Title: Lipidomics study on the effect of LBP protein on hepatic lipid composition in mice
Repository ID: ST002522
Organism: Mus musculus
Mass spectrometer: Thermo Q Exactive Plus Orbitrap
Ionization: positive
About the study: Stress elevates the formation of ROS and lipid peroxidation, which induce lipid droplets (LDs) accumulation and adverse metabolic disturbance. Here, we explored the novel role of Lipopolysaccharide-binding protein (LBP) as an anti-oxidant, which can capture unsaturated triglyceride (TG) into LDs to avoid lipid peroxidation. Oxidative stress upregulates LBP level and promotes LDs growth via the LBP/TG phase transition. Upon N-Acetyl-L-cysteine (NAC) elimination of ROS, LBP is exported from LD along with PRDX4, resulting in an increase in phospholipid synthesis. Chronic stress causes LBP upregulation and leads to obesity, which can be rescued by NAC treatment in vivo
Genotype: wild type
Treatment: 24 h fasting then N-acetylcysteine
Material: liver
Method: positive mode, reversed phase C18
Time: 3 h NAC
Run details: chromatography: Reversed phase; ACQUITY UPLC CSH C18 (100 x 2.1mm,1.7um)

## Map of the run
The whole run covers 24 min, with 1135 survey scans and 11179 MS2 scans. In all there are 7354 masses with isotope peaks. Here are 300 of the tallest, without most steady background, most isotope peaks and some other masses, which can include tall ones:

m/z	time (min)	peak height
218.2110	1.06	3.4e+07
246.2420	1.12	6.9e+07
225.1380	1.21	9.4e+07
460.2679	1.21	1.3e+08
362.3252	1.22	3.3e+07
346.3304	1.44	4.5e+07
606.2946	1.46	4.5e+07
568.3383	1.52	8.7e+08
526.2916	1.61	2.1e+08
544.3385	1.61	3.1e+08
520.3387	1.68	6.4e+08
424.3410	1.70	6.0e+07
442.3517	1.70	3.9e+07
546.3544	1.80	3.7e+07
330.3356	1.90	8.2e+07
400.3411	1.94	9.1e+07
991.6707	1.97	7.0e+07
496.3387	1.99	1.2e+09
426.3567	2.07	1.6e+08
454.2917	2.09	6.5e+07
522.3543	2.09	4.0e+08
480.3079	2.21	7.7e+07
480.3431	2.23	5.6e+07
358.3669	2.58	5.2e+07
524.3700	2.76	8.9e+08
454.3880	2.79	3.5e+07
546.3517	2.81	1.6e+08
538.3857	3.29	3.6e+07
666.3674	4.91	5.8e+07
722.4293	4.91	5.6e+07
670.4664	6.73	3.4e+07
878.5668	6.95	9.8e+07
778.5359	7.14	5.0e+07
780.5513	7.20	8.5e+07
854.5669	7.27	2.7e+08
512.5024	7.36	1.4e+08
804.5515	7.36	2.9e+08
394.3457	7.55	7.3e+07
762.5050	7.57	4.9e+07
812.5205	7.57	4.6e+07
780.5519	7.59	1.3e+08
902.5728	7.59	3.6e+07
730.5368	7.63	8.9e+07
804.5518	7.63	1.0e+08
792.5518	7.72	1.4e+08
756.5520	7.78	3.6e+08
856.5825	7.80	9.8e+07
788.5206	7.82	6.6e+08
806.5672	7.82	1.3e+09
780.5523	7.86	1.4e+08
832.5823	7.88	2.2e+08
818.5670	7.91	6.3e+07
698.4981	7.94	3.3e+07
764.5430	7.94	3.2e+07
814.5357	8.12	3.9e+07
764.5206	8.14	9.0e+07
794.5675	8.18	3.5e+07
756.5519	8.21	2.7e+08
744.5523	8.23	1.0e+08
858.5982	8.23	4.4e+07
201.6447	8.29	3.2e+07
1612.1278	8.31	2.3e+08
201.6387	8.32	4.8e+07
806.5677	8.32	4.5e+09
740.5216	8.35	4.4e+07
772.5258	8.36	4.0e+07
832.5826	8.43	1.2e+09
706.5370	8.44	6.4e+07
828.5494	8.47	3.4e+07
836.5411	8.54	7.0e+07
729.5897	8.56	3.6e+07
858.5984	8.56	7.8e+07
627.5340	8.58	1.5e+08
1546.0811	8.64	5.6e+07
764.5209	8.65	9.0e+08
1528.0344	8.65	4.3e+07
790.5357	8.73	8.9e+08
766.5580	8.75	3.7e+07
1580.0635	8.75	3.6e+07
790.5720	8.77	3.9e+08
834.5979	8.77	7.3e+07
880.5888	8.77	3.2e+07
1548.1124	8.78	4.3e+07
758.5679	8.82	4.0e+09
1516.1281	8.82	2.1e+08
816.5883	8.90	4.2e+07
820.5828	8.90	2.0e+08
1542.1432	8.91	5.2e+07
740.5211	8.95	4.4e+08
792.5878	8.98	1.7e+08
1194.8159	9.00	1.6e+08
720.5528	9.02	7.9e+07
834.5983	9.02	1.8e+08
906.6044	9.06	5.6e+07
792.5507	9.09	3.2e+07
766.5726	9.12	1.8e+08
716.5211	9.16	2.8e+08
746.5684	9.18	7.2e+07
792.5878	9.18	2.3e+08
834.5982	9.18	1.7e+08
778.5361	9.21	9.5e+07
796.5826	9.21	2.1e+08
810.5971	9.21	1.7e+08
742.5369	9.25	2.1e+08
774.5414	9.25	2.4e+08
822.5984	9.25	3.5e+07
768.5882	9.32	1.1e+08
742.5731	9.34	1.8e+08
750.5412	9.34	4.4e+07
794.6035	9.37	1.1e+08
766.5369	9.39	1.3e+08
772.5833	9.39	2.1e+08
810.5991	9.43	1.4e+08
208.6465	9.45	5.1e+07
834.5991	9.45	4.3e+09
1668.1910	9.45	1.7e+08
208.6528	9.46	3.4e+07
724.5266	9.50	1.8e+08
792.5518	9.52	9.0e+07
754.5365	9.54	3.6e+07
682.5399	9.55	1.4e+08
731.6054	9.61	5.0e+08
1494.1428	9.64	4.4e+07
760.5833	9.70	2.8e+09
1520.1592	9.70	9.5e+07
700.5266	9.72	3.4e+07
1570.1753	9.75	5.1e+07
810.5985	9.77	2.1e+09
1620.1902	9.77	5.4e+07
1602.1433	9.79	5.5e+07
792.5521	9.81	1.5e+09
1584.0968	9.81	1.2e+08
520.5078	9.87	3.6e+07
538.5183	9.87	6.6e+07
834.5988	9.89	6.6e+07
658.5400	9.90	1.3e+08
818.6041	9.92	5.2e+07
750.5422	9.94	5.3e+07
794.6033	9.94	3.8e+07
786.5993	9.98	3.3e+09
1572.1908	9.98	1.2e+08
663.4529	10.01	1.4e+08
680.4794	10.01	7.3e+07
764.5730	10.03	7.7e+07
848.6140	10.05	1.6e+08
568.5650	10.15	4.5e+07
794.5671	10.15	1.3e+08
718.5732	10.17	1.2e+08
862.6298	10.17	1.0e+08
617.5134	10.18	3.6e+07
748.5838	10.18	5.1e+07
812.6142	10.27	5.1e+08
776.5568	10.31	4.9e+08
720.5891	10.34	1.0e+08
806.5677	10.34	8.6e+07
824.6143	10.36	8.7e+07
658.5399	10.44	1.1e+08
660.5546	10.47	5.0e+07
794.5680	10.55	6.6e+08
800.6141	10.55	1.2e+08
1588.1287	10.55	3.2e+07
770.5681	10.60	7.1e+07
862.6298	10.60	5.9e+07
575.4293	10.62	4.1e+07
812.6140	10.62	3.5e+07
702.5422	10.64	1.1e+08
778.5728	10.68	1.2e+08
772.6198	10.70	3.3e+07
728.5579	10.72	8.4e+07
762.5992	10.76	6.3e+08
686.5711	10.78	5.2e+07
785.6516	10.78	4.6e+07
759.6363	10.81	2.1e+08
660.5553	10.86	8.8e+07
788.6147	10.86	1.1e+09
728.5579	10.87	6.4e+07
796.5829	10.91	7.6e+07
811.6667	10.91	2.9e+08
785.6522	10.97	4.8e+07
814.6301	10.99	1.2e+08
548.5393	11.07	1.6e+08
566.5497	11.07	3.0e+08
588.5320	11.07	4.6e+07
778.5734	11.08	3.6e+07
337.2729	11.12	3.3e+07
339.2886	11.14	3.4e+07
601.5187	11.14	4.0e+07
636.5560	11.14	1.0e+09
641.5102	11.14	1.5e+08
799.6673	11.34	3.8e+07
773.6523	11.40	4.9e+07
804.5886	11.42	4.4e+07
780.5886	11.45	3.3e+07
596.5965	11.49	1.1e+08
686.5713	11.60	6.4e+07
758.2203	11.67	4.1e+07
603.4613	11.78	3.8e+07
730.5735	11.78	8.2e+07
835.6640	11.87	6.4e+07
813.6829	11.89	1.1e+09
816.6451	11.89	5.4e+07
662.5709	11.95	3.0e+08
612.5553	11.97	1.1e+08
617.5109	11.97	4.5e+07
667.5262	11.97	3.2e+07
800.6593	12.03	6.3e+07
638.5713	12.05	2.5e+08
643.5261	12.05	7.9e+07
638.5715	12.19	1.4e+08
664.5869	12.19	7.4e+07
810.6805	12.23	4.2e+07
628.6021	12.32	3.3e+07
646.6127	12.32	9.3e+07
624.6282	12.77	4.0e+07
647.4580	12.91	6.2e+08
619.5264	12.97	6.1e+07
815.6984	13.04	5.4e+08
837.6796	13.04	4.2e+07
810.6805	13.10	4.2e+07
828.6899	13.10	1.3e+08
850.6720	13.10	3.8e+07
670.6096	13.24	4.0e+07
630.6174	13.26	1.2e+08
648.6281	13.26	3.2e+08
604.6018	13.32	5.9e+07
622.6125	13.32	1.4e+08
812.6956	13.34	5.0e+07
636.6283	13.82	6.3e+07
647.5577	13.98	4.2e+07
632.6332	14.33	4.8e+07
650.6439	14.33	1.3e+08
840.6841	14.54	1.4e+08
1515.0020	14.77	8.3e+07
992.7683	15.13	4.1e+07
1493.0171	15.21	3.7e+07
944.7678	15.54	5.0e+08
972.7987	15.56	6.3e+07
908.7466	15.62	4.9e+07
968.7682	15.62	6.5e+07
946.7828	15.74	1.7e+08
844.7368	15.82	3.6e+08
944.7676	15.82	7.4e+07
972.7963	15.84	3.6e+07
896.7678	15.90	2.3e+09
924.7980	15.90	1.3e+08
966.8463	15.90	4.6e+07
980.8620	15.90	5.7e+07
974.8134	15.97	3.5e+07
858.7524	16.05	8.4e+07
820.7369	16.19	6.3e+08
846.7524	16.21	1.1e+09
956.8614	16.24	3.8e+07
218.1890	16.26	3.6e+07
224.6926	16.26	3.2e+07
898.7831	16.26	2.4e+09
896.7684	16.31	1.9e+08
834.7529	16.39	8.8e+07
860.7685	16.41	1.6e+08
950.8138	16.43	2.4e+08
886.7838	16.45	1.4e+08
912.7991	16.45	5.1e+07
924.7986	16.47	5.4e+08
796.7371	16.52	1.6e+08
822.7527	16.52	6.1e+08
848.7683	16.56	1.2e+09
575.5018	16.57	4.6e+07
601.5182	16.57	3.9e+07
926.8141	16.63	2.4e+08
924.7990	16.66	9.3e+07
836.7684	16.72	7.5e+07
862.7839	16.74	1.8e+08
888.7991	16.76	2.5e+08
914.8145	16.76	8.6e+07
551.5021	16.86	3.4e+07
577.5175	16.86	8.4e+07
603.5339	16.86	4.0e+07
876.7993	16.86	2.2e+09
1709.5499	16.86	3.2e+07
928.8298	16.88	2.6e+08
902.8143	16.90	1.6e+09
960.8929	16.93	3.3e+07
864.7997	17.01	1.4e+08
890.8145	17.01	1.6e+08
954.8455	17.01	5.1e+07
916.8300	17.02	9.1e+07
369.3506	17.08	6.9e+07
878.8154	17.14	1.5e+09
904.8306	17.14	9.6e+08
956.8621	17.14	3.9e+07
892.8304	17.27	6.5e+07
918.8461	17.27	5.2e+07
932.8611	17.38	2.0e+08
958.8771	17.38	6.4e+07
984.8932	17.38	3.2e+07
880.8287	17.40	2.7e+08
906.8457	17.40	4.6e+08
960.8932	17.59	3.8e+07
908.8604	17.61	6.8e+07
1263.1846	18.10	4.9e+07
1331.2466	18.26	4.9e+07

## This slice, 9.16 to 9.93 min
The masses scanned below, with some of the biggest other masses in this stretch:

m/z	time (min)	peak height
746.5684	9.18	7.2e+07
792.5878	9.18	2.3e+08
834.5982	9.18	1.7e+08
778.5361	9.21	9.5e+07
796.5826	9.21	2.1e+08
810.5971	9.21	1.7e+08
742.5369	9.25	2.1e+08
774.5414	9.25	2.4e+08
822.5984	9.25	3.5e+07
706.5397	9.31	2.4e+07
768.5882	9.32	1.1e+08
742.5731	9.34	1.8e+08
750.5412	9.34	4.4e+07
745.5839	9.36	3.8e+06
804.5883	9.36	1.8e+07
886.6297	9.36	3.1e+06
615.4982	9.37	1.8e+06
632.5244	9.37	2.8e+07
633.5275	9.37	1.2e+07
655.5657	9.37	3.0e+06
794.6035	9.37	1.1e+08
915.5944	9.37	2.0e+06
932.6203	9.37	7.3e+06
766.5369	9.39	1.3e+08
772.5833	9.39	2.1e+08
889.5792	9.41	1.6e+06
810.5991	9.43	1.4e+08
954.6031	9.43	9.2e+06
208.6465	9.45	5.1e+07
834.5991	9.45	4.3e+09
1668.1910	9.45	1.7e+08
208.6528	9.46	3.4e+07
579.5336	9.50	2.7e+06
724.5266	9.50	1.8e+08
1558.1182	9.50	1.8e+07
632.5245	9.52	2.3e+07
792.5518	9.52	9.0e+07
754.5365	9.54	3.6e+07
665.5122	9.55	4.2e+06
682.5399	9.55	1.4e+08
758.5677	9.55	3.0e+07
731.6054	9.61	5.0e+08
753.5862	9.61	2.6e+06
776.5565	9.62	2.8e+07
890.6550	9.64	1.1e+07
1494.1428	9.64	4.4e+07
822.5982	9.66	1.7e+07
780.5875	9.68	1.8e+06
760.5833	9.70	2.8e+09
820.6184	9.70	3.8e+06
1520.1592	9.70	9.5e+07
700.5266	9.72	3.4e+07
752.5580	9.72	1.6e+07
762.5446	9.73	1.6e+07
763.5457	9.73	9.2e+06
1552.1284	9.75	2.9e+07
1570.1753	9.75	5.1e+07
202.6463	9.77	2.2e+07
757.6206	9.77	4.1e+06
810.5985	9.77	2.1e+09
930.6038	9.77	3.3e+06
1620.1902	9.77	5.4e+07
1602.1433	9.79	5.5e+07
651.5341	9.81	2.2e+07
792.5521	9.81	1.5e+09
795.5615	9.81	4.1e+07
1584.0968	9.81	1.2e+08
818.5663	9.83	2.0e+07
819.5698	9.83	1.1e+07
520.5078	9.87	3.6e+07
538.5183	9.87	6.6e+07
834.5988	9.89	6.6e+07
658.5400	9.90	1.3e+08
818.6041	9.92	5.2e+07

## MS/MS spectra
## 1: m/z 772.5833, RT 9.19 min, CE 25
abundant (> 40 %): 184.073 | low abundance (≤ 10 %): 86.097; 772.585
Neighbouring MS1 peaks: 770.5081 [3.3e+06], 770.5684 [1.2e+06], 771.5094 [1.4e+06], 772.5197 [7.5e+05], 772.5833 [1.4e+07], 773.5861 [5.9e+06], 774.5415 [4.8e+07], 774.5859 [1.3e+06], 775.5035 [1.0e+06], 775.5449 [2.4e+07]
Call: Likely formula C43H82NO8P ([M+H]+, ion C43H83NO8P+). Estimated probability 0.99. Class: Glycerophospholipids.
Annotated peaks: 772.585 = C43H83NO8P+ precursor | 184.073 = C5H15NO4P+

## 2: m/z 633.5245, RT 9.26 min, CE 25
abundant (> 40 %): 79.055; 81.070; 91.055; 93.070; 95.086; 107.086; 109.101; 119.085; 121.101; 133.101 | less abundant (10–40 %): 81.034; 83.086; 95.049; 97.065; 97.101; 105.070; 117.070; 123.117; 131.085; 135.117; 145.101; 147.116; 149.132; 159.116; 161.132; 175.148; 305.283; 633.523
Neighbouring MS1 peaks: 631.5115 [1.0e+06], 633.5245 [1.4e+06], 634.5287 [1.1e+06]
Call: Tentative composition C39H70NO5+.

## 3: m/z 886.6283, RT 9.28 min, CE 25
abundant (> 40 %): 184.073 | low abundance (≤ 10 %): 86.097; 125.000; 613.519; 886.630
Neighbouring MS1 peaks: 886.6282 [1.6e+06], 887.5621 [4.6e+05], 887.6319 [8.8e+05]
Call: phosphatidylcholine; PC 44:8; C52H88NO8P; [M+H]+. Sum composition; the individual chains are not resolved.
Annotated peaks: 886.630 = C52H89NO8P+ precursor | 184.073 = C5H15NO4P+ | 86.097 = C5H12N+

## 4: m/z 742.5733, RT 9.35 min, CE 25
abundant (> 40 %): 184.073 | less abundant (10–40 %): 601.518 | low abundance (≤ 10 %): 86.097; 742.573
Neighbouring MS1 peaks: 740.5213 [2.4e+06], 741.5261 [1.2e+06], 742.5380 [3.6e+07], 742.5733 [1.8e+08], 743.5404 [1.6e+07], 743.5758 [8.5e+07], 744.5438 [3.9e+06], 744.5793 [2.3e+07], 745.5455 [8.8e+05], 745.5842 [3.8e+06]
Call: Level 3: PC O-34:3 | C42H80NO7P | [M+H]+.
Annotated peaks: 742.573 = C42H81NO7P+ precursor | 601.518 = C39H69O4+ | 184.073 = C5H15NO4P+

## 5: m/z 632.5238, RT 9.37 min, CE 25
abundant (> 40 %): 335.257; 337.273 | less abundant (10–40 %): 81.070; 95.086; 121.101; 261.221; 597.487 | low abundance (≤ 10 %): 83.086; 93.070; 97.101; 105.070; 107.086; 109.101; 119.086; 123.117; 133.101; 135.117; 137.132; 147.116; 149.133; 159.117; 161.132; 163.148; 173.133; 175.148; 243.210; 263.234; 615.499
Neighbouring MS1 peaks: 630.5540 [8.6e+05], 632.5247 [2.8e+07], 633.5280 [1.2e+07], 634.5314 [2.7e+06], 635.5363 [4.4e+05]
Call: Lipid: DG 18:2_18:3 (C39H66O5, [M+NH4]+). Double-bond positions are not determined.
Annotated peaks: 615.499 = C39H67O5+ | 597.487 = C39H65O4+ | 335.257 = C21H35O3+ | 261.221 = C18H29O+ | 243.210 = C18H27+ | 173.133 = C13H17+ | 163.148 = C12H19+ | 161.132 = C12H17+ | 149.133 = C11H17+ | 147.116 = C11H15+ | 137.132 = C10H17+ | 135.117 = C10H15+ | 133.101 = C10H13+ | 123.117 = C9H15+ | 121.101 = C9H13+ | 119.086 = C9H11+ | 109.101 = C8H13+ | 107.086 = C8H11+ | 95.086 = C7H11+ | 93.070 = C7H9+ | 83.086 = C6H11+ | 81.070 = C6H9+

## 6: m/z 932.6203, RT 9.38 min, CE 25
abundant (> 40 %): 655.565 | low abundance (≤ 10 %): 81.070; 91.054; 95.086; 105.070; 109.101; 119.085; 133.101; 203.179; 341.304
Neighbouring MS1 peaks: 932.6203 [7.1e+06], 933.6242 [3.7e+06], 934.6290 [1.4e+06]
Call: Fragments are those of a phosphatidylinositol. Mass fits PI 40:4, C49H87O13P, as [M+NH4]+.
Annotated peaks: 655.565 = C43H75O4+

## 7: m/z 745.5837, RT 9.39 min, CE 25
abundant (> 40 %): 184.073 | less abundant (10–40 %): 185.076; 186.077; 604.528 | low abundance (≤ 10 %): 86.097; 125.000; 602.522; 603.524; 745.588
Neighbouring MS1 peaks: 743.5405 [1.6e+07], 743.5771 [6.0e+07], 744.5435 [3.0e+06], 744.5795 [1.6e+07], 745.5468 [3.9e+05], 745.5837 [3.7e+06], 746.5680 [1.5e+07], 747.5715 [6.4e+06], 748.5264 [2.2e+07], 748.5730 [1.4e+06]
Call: Likely formula C41H81N2O7P ([M+H]+, ion C41H82N2O7P+). Estimated probability 0.78.
Annotated peaks: 745.588 = C41H82N2O7P+ precursor | 184.073 = C5H15NO4P+

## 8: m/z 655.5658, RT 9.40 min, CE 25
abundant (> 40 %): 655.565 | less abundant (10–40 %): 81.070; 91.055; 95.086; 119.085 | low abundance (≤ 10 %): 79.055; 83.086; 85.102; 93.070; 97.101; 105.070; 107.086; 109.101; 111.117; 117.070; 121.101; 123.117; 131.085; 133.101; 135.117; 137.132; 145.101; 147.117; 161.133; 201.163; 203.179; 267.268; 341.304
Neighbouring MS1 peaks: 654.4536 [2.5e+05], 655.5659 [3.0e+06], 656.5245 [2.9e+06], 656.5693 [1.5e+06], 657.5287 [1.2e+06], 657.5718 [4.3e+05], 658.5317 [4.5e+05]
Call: Comes out with scan 6, which has this ion among its fragments, so it may be a piece formed before the scan. From this scan alone: Likely formula C43H76O5 ([M+H-H2O]+, ion C43H75O4+). Estimated probability 0.86. Class: Glycerolipids.
Annotated peaks: 655.565 = C43H75O4+ precursor | 341.304 = C21H41O3+ | 267.268 = C18H35O+ | 203.179 = C15H23+ | 161.133 = C12H17+ | 147.117 = C11H15+ | 145.101 = C11H13+ | 137.132 = C10H17+ | 135.117 = C10H15+ | 133.101 = C10H13+ | 131.085 = C10H11+ | 123.117 = C9H15+ | 121.101 = C9H13+ | 119.085 = C9H11+ | 117.070 = C9H9+ | 111.117 = C8H15+ | 109.101 = C8H13+ | 107.086 = C8H11+ | 105.070 = C8H9+ | 97.101 = C7H13+ | 95.086 = C7H11+ | 93.070 = C7H9+ | 91.055 = C7H7+ | 85.102 = C6H13+ | 83.086 = C6H11+ | 81.070 = C6H9+ | 79.055 = C6H7+

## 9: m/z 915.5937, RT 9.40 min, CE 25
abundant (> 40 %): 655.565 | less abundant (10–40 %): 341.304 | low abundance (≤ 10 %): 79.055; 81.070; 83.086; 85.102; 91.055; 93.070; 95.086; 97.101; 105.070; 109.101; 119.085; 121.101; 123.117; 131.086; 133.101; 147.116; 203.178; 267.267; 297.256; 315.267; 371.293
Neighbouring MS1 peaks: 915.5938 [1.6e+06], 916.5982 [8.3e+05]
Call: Comes out with scan 6, and together they fit one molecule, C49H87O13P, as [M+NH4]+ there and [M+H]+ here. The ion is then C49H88O13P+.
Annotated peaks: 655.565 = C43H75O4+ | 341.304 = C21H41O3+ | 119.085 = C9H11+ | 109.101 = C8H13+ | 105.070 = C8H9+ | 95.086 = C7H11+ | 81.070 = C6H9+

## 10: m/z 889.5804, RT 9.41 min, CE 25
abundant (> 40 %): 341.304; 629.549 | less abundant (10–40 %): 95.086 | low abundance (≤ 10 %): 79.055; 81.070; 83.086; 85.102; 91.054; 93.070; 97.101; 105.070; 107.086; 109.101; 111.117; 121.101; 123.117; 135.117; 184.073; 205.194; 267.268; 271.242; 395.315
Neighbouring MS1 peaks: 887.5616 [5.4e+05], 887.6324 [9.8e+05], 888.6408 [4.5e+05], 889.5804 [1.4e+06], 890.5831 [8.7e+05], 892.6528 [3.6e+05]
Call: Tentatively the lipid PI 38:3 (C47H85O13P, [M+H]+). Estimated probability 0.52.
Annotated peaks: 629.549 = C41H73O4+ | 341.304 = C21H41O3+ | 271.242 = C20H31+ | 135.117 = C10H15+ | 121.101 = C9H13+ | 109.101 = C8H13+ | 97.101 = C7H13+ | 95.086 = C7H11+ | 93.070 = C7H9+ | 85.102 = C6H13+ | 83.086 = C6H11+ | 81.070 = C6H9+

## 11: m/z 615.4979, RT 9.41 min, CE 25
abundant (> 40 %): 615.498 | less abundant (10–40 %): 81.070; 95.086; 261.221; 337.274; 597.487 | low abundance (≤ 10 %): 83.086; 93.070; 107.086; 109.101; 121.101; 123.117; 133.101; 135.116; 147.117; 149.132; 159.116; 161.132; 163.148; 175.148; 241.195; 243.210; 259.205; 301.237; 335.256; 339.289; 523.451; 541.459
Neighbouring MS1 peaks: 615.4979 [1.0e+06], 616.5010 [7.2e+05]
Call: Elutes with scan 5, and together they fit one molecule, C39H66O5, as [M+NH4]+ there and [M+H]+ here. So this ion is probably C39H67O5+.
Annotated peaks: 615.498 = C39H67O5+ precursor | 597.487 = C39H65O4+ | 523.451 = C36H59O2+ | 339.289 = C21H39O3+ | 337.274 = C21H37O3+ | 301.237 = C17H33O4+ | 261.221 = C18H29O+ | 259.205 = C18H27O+ | 243.210 = C18H27+ | 241.195 = C18H25+ | 175.148 = C13H19+ | 163.148 = C12H19+ | 161.132 = C12H17+ | 149.132 = C11H17+ | 147.117 = C11H15+ | 135.116 = C10H15+ | 133.101 = C10H13+ | 123.117 = C9H15+ | 121.101 = C9H13+ | 109.101 = C8H13+ | 107.086 = C8H11+ | 95.086 = C7H11+ | 93.070 = C7H9+ | 83.086 = C6H11+ | 81.070 = C6H9+

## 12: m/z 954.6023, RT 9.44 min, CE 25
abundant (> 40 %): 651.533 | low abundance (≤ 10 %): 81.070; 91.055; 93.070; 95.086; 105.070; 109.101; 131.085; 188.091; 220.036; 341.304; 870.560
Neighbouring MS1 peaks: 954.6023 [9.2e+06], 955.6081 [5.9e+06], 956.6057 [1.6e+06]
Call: Composition C49H90NNaO13P+; not identified further. This ion alone may not settle the call. Estimated probability 0.95.
Annotated peaks: 188.091 = C8H14NO4+

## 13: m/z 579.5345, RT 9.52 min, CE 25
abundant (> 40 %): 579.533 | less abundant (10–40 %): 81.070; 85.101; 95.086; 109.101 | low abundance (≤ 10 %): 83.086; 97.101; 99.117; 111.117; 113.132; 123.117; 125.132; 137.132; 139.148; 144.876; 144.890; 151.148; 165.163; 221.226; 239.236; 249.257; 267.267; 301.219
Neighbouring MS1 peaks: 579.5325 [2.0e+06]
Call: Likely formula C37H72O5 ([M+H-H2O]+, ion C37H71O4+). Estimated probability 0.87. Class: Glycerolipids.
Annotated peaks: 579.533 = C37H71O4+ precursor | 221.226 = C16H29+ | 165.163 = C12H21+ | 151.148 = C11H19+ | 137.132 = C10H17+ | 125.132 = C9H17+ | 123.117 = C9H15+ | 111.117 = C8H15+ | 109.101 = C8H13+ | 99.117 = C7H15+ | 97.101 = C7H13+ | 95.086 = C7H11+ | 85.101 = C6H13+ | 83.086 = C6H11+ | 81.070 = C6H9+

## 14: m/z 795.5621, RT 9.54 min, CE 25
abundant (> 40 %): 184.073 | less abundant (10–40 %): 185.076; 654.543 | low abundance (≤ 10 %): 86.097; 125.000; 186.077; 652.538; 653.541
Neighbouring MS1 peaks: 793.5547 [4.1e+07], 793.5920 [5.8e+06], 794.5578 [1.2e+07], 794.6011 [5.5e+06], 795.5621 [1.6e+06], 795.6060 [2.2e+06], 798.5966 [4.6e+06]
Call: Composition C44H80N2O8P+; not identified further. This ion alone may not settle the call. Estimated probability 0.91.
Annotated peaks: 184.073 = C5H15NO4P+ | 86.097 = C5H12N+

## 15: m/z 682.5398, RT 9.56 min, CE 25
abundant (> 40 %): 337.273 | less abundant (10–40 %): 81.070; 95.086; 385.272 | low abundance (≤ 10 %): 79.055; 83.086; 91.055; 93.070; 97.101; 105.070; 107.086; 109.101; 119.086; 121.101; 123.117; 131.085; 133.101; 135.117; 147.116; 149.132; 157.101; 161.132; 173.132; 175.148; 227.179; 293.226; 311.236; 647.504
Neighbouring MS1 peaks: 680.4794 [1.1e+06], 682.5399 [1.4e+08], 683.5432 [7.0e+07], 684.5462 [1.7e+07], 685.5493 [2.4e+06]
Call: Level 3: DG 18:2_22:6 | C43H68O5 | [M+NH4]+. Double-bond positions are not determined.
Annotated peaks: 311.236 = C22H31O+ | 293.226 = C22H29+ | 147.116 = C11H15+ | 135.117 = C10H15+ | 133.101 = C10H13+ | 123.117 = C9H15+ | 121.101 = C9H13+ | 119.086 = C9H11+ | 109.101 = C8H13+ | 107.086 = C8H11+ | 105.070 = C8H9+ | 95.086 = C7H11+ | 93.070 = C7H9+ | 91.055 = C7H7+ | 83.086 = C6H11+ | 81.070 = C6H9+ | 79.055 = C6H7+

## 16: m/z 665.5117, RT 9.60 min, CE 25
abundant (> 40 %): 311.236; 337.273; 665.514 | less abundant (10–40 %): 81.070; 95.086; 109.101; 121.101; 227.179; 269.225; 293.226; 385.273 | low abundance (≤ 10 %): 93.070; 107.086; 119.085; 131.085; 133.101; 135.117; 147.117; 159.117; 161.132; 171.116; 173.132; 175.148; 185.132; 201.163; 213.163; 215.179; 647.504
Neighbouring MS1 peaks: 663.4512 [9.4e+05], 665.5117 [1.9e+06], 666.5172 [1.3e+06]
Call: Elutes with scan 15, and the two masses fit one molecule, C43H68O5, as [M+NH4]+ there and [M+H]+ here. So this ion is probably C43H69O5+.
Annotated peaks: 665.514 = C43H69O5+ precursor | 647.504 = C43H67O4+ | 385.273 = C25H37O3+ | 337.273 = C21H37O3+ | 311.236 = C22H31O+ | 227.179 = C17H23+ | 215.179 = C16H23+ | 213.163 = C16H21+ | 185.132 = C14H17+ | 175.148 = C13H19+ | 173.132 = C13H17+ | 171.116 = C13H15+ | 161.132 = C12H17+ | 159.117 = C12H15+ | 147.117 = C11H15+ | 135.117 = C10H15+ | 133.101 = C10H13+ | 131.085 = C10H11+ | 121.101 = C9H13+ | 119.085 = C9H11+ | 109.101 = C8H13+ | 107.086 = C8H11+ | 95.086 = C7H11+ | 93.070 = C7H9+ | 81.070 = C6H9+

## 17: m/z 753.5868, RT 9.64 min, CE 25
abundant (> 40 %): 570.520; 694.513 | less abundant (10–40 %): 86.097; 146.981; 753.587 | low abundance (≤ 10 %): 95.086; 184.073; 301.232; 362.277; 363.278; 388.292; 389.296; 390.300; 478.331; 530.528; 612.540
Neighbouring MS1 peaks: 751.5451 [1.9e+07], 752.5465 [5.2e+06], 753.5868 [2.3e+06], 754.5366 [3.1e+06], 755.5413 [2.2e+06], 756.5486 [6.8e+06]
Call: Composition C41H83N2NaO6P+; not identified further. Estimated probability 0.98. Class: Sphingolipids.
Annotated peaks: 753.587 = C41H83N2NaO6P+ precursor | 694.513 = C38H74NNaO6P+ | 86.097 = C5H12N+

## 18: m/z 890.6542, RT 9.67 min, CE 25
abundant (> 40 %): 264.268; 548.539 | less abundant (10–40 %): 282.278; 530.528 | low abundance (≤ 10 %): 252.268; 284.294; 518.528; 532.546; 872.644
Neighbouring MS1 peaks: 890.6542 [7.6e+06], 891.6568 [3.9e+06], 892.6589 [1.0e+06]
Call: Composition C48H92NO13+; not identified further.

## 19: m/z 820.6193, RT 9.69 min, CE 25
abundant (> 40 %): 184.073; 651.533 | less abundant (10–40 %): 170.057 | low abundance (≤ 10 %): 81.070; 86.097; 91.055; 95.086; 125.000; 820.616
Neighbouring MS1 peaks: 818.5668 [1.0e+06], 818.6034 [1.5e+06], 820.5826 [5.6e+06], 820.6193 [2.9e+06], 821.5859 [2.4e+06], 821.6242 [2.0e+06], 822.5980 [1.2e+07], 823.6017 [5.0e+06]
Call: Likely formula C48H86NO7P ([M+H]+, ion C48H87NO7P+). Estimated probability 0.72. The spectrum may be mixed.
Annotated peaks: 820.616 = C48H87NO7P+ precursor | 184.073 = C5H15NO4P+ | 170.057 = C4H13NO4P+ | 86.097 = C5H12N+

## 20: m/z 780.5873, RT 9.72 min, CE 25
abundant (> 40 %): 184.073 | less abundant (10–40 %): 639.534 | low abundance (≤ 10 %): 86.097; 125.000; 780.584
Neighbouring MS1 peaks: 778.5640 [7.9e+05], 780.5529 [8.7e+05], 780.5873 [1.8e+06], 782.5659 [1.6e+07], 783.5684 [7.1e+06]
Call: Composition C45H83NO7P+; not identified further. Estimated probability 0.99. Class: Glycerophospholipids.
Annotated peaks: 780.584 = C45H83NO7P+ precursor | 184.073 = C5H15NO4P+ | 86.097 = C5H12N+

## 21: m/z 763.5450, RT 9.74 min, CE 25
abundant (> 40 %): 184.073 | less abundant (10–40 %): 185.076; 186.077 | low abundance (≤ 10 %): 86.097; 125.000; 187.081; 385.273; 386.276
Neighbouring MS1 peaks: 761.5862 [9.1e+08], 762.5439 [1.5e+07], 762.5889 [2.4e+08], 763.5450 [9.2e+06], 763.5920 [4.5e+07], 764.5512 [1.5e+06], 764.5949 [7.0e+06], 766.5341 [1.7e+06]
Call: Tentative composition C44H77NO7P+. Estimated probability 0.76. Class: Glycerophospholipids. The selected precursor is its M+1 isotope peak. The spectrum may be mixed.

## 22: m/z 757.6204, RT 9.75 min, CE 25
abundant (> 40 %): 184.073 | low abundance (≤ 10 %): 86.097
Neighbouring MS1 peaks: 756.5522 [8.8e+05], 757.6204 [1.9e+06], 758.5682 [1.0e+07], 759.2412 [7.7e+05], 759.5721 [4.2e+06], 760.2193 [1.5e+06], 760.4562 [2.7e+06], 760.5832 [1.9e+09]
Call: SM 38:2;O2, C43H85N2O6P, [M+H]+; sphingomyelin by its class-specific fragments. Only the total of carbons and double bonds is known.
Annotated peaks: 184.073 = C5H15NO4P+

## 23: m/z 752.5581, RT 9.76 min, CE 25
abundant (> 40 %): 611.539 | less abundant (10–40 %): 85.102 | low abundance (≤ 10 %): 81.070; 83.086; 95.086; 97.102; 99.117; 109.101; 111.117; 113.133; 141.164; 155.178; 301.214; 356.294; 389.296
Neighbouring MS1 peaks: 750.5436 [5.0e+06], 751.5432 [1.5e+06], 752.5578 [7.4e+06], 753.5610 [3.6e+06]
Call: Composition C43H79NO7P+; not identified further. Estimated probability 0.99. Class: Glycerophospholipids.
Annotated peaks: 611.539 = C41H71O3+ | 356.294 = C24H38NO+ | 99.117 = C7H15+ | 97.102 = C7H13+ | 85.102 = C6H13+ | 83.086 = C6H11+

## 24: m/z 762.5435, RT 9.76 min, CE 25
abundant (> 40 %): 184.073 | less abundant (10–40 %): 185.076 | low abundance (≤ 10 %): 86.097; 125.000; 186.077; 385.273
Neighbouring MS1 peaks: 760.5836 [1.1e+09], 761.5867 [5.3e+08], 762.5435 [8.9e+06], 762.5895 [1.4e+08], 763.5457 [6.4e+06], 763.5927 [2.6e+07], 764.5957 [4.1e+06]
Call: Tentative composition C44H77NO7P+. Estimated probability 0.78. Class: Glycerophospholipids. The spectrum may be mixed.
Annotated peaks: 184.073 = C5H15NO4P+ | 86.097 = C5H12N+

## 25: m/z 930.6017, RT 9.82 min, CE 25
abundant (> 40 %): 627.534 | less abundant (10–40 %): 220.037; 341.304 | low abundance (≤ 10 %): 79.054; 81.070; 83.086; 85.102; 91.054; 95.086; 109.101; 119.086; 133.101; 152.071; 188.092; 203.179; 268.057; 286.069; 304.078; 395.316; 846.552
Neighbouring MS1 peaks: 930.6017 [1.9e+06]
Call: Likely formula C49H88NO13P ([M+H]+, ion C49H89NO13P+). Estimated probability 0.97. Class: Glycerophospholipids.
Annotated peaks: 627.534 = C41H71O4+ | 220.037 = C7H11NO5P+ | 188.092 = C8H14NO4+ | 95.086 = C7H11+ | 81.070 = C6H9+
Structure candidates for C49H88NO13P [M+H]+, most likely first: CCCCCC=CCC=CCC=CCC=CCCCC(=O)OC(COC(=O)CCCCCCCCCCCCCCCCC)COP(=O)(O)OCCNCC1(O)OCC(O)C(O)C1O 0.48 | other 0.52

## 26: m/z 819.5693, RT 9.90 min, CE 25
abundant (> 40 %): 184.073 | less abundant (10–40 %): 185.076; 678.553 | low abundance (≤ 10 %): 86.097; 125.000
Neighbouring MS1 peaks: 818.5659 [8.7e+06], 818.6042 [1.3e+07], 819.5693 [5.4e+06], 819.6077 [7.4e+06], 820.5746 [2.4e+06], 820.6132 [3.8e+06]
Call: Composition C47H81NO8P+; not identified further. Estimated probability 0.94. Class: Glycerophospholipids. The selected precursor is its M+1 isotope peak. The spectrum may be mixed.

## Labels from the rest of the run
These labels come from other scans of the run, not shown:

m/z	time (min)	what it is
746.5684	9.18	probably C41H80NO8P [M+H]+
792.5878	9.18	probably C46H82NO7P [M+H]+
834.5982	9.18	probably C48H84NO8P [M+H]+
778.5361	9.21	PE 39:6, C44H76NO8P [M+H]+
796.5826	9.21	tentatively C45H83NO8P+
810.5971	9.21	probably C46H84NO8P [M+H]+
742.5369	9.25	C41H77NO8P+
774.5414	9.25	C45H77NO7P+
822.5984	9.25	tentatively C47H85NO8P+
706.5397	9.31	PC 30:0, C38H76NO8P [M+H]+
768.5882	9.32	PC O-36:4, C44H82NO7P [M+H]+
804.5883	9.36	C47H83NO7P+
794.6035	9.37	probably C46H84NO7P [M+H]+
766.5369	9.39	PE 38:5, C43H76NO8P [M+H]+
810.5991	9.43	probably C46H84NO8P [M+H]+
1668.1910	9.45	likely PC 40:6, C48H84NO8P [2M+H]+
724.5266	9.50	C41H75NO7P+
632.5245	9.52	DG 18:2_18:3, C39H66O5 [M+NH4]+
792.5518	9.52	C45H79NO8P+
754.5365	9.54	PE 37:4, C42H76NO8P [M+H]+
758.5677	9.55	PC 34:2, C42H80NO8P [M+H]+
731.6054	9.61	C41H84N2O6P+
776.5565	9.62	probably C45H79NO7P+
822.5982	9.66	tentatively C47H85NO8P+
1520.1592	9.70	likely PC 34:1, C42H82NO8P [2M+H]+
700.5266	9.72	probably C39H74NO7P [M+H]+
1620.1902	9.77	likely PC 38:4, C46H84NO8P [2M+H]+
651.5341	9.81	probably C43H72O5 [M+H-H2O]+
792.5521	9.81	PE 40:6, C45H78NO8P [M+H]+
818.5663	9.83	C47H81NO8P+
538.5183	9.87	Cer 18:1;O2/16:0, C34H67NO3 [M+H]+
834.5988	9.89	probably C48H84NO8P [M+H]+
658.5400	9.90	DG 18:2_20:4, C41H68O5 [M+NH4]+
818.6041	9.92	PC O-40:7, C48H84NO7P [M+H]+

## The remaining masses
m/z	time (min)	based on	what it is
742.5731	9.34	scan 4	PC O-34:3, C42H80NO7P [M+H]+
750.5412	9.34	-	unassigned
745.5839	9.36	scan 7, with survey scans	probably an isotope peak of 742.5731, and not the ion that its scan alone suggests
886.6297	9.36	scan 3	PC 44:8, C52H88NO8P [M+H]+
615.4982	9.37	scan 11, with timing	probably [M+H]+ of the molecule that gives 632.5244 (DG 18:2_18:3)
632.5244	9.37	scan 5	DG 18:2_18:3, C39H66O5 [M+NH4]+
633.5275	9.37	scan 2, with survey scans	probably an isotope peak of 632.5244
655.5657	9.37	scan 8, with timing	C43H75O4+, probably an in-source fragment of the molecule that gives 932.6203 (PI 40:4)
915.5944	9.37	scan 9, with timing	probably [M+H]+ of the molecule that gives 932.6203 (PI 40:4)
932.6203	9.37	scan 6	PI 40:4, C49H87O13P [M+NH4]+
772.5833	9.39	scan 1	probably C43H82NO8P [M+H]+
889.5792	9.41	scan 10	tentatively PI 38:3, C47H85O13P [M+H]+
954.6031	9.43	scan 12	probably C49H90NNaO13P+
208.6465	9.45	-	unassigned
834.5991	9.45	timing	probably [M+H]+ of the molecule that gives 1668.1910 (likely PC 40:6)
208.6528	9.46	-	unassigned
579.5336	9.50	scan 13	probably C37H72O5 [M+H-H2O]+
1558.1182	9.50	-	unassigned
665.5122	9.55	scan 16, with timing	probably [M+H]+ of the molecule that gives 682.5399 (DG 18:2_22:6)
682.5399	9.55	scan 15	DG 18:2_22:6, C43H68O5 [M+NH4]+
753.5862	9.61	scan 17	C41H83N2NaO6P+
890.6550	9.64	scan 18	probably C48H92NO13+
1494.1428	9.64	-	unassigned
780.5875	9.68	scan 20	C45H83NO7P+
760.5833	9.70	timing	probably [M+H]+ of the molecule that gives 1520.1592 (likely PC 34:1)
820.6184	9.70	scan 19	probably C48H86NO7P [M+H]+ (the spectrum may be mixed)
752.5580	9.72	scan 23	C43H79NO7P+
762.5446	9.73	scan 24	tentatively C44H77NO7P+ (the spectrum may be mixed)
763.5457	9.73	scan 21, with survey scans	probably an isotope peak of 762.5446
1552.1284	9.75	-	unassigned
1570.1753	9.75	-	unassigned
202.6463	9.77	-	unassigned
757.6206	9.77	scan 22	SM 38:2;O2, C43H85N2O6P [M+H]+
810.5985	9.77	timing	probably [M+H]+ of the molecule that gives 1620.1902 (likely PC 38:4)
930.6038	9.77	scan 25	probably C49H88NO13P [M+H]+
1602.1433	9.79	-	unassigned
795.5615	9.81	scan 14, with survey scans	probably an isotope peak of 792.5521, and not the ion that its scan alone suggests
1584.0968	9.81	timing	probably [2M+H]+ of the molecule that gives 792.5521 (PE 40:6)
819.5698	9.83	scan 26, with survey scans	probably an isotope peak of 818.5663
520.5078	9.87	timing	probably [M+H-H2O]+ of the molecule that gives 538.5183 (Cer 18:1;O2/16:0)

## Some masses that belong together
- At 9.37 min, 2 masses probably come from one molecule, DG 18:2_18:3 (C39H66O5): 632.5244 [M+NH4]+ and 615.4982 [M+H]+.
- At 9.37 min, 3 masses probably come from one molecule, PI 40:4 (C49H87O13P): 932.6203 [M+NH4]+, 915.5944 [M+H]+ and 655.5657 fragment.
- At 9.45 min, 2 masses probably come from one molecule, likely PC 40:6 (C48H84NO8P): 1668.1910 [2M+H]+ and 834.5991 [M+H]+.
- At 9.55 min, 2 masses probably come from one molecule, DG 18:2_22:6 (C43H68O5): 682.5399 [M+NH4]+ and 665.5122 [M+H]+.
- At 9.70 min, 2 masses probably come from one molecule, likely PC 34:1 (C42H82NO8P): 1520.1592 [2M+H]+ and 760.5833 [M+H]+.
- At 9.77 min, 2 masses probably come from one molecule, likely PC 38:4 (C46H84NO8P): 1620.1902 [2M+H]+ and 810.5985 [M+H]+.
- At 9.81 min, 2 masses probably come from one molecule, PE 40:6 (C45H78NO8P): 792.5521 [M+H]+ and 1584.0968 [2M+H]+.
- At 9.87 min, 2 masses probably come from one molecule, Cer 18:1;O2/16:0 (C34H67NO3): 538.5183 [M+H]+ and 520.5078 [M+H-H2O]+.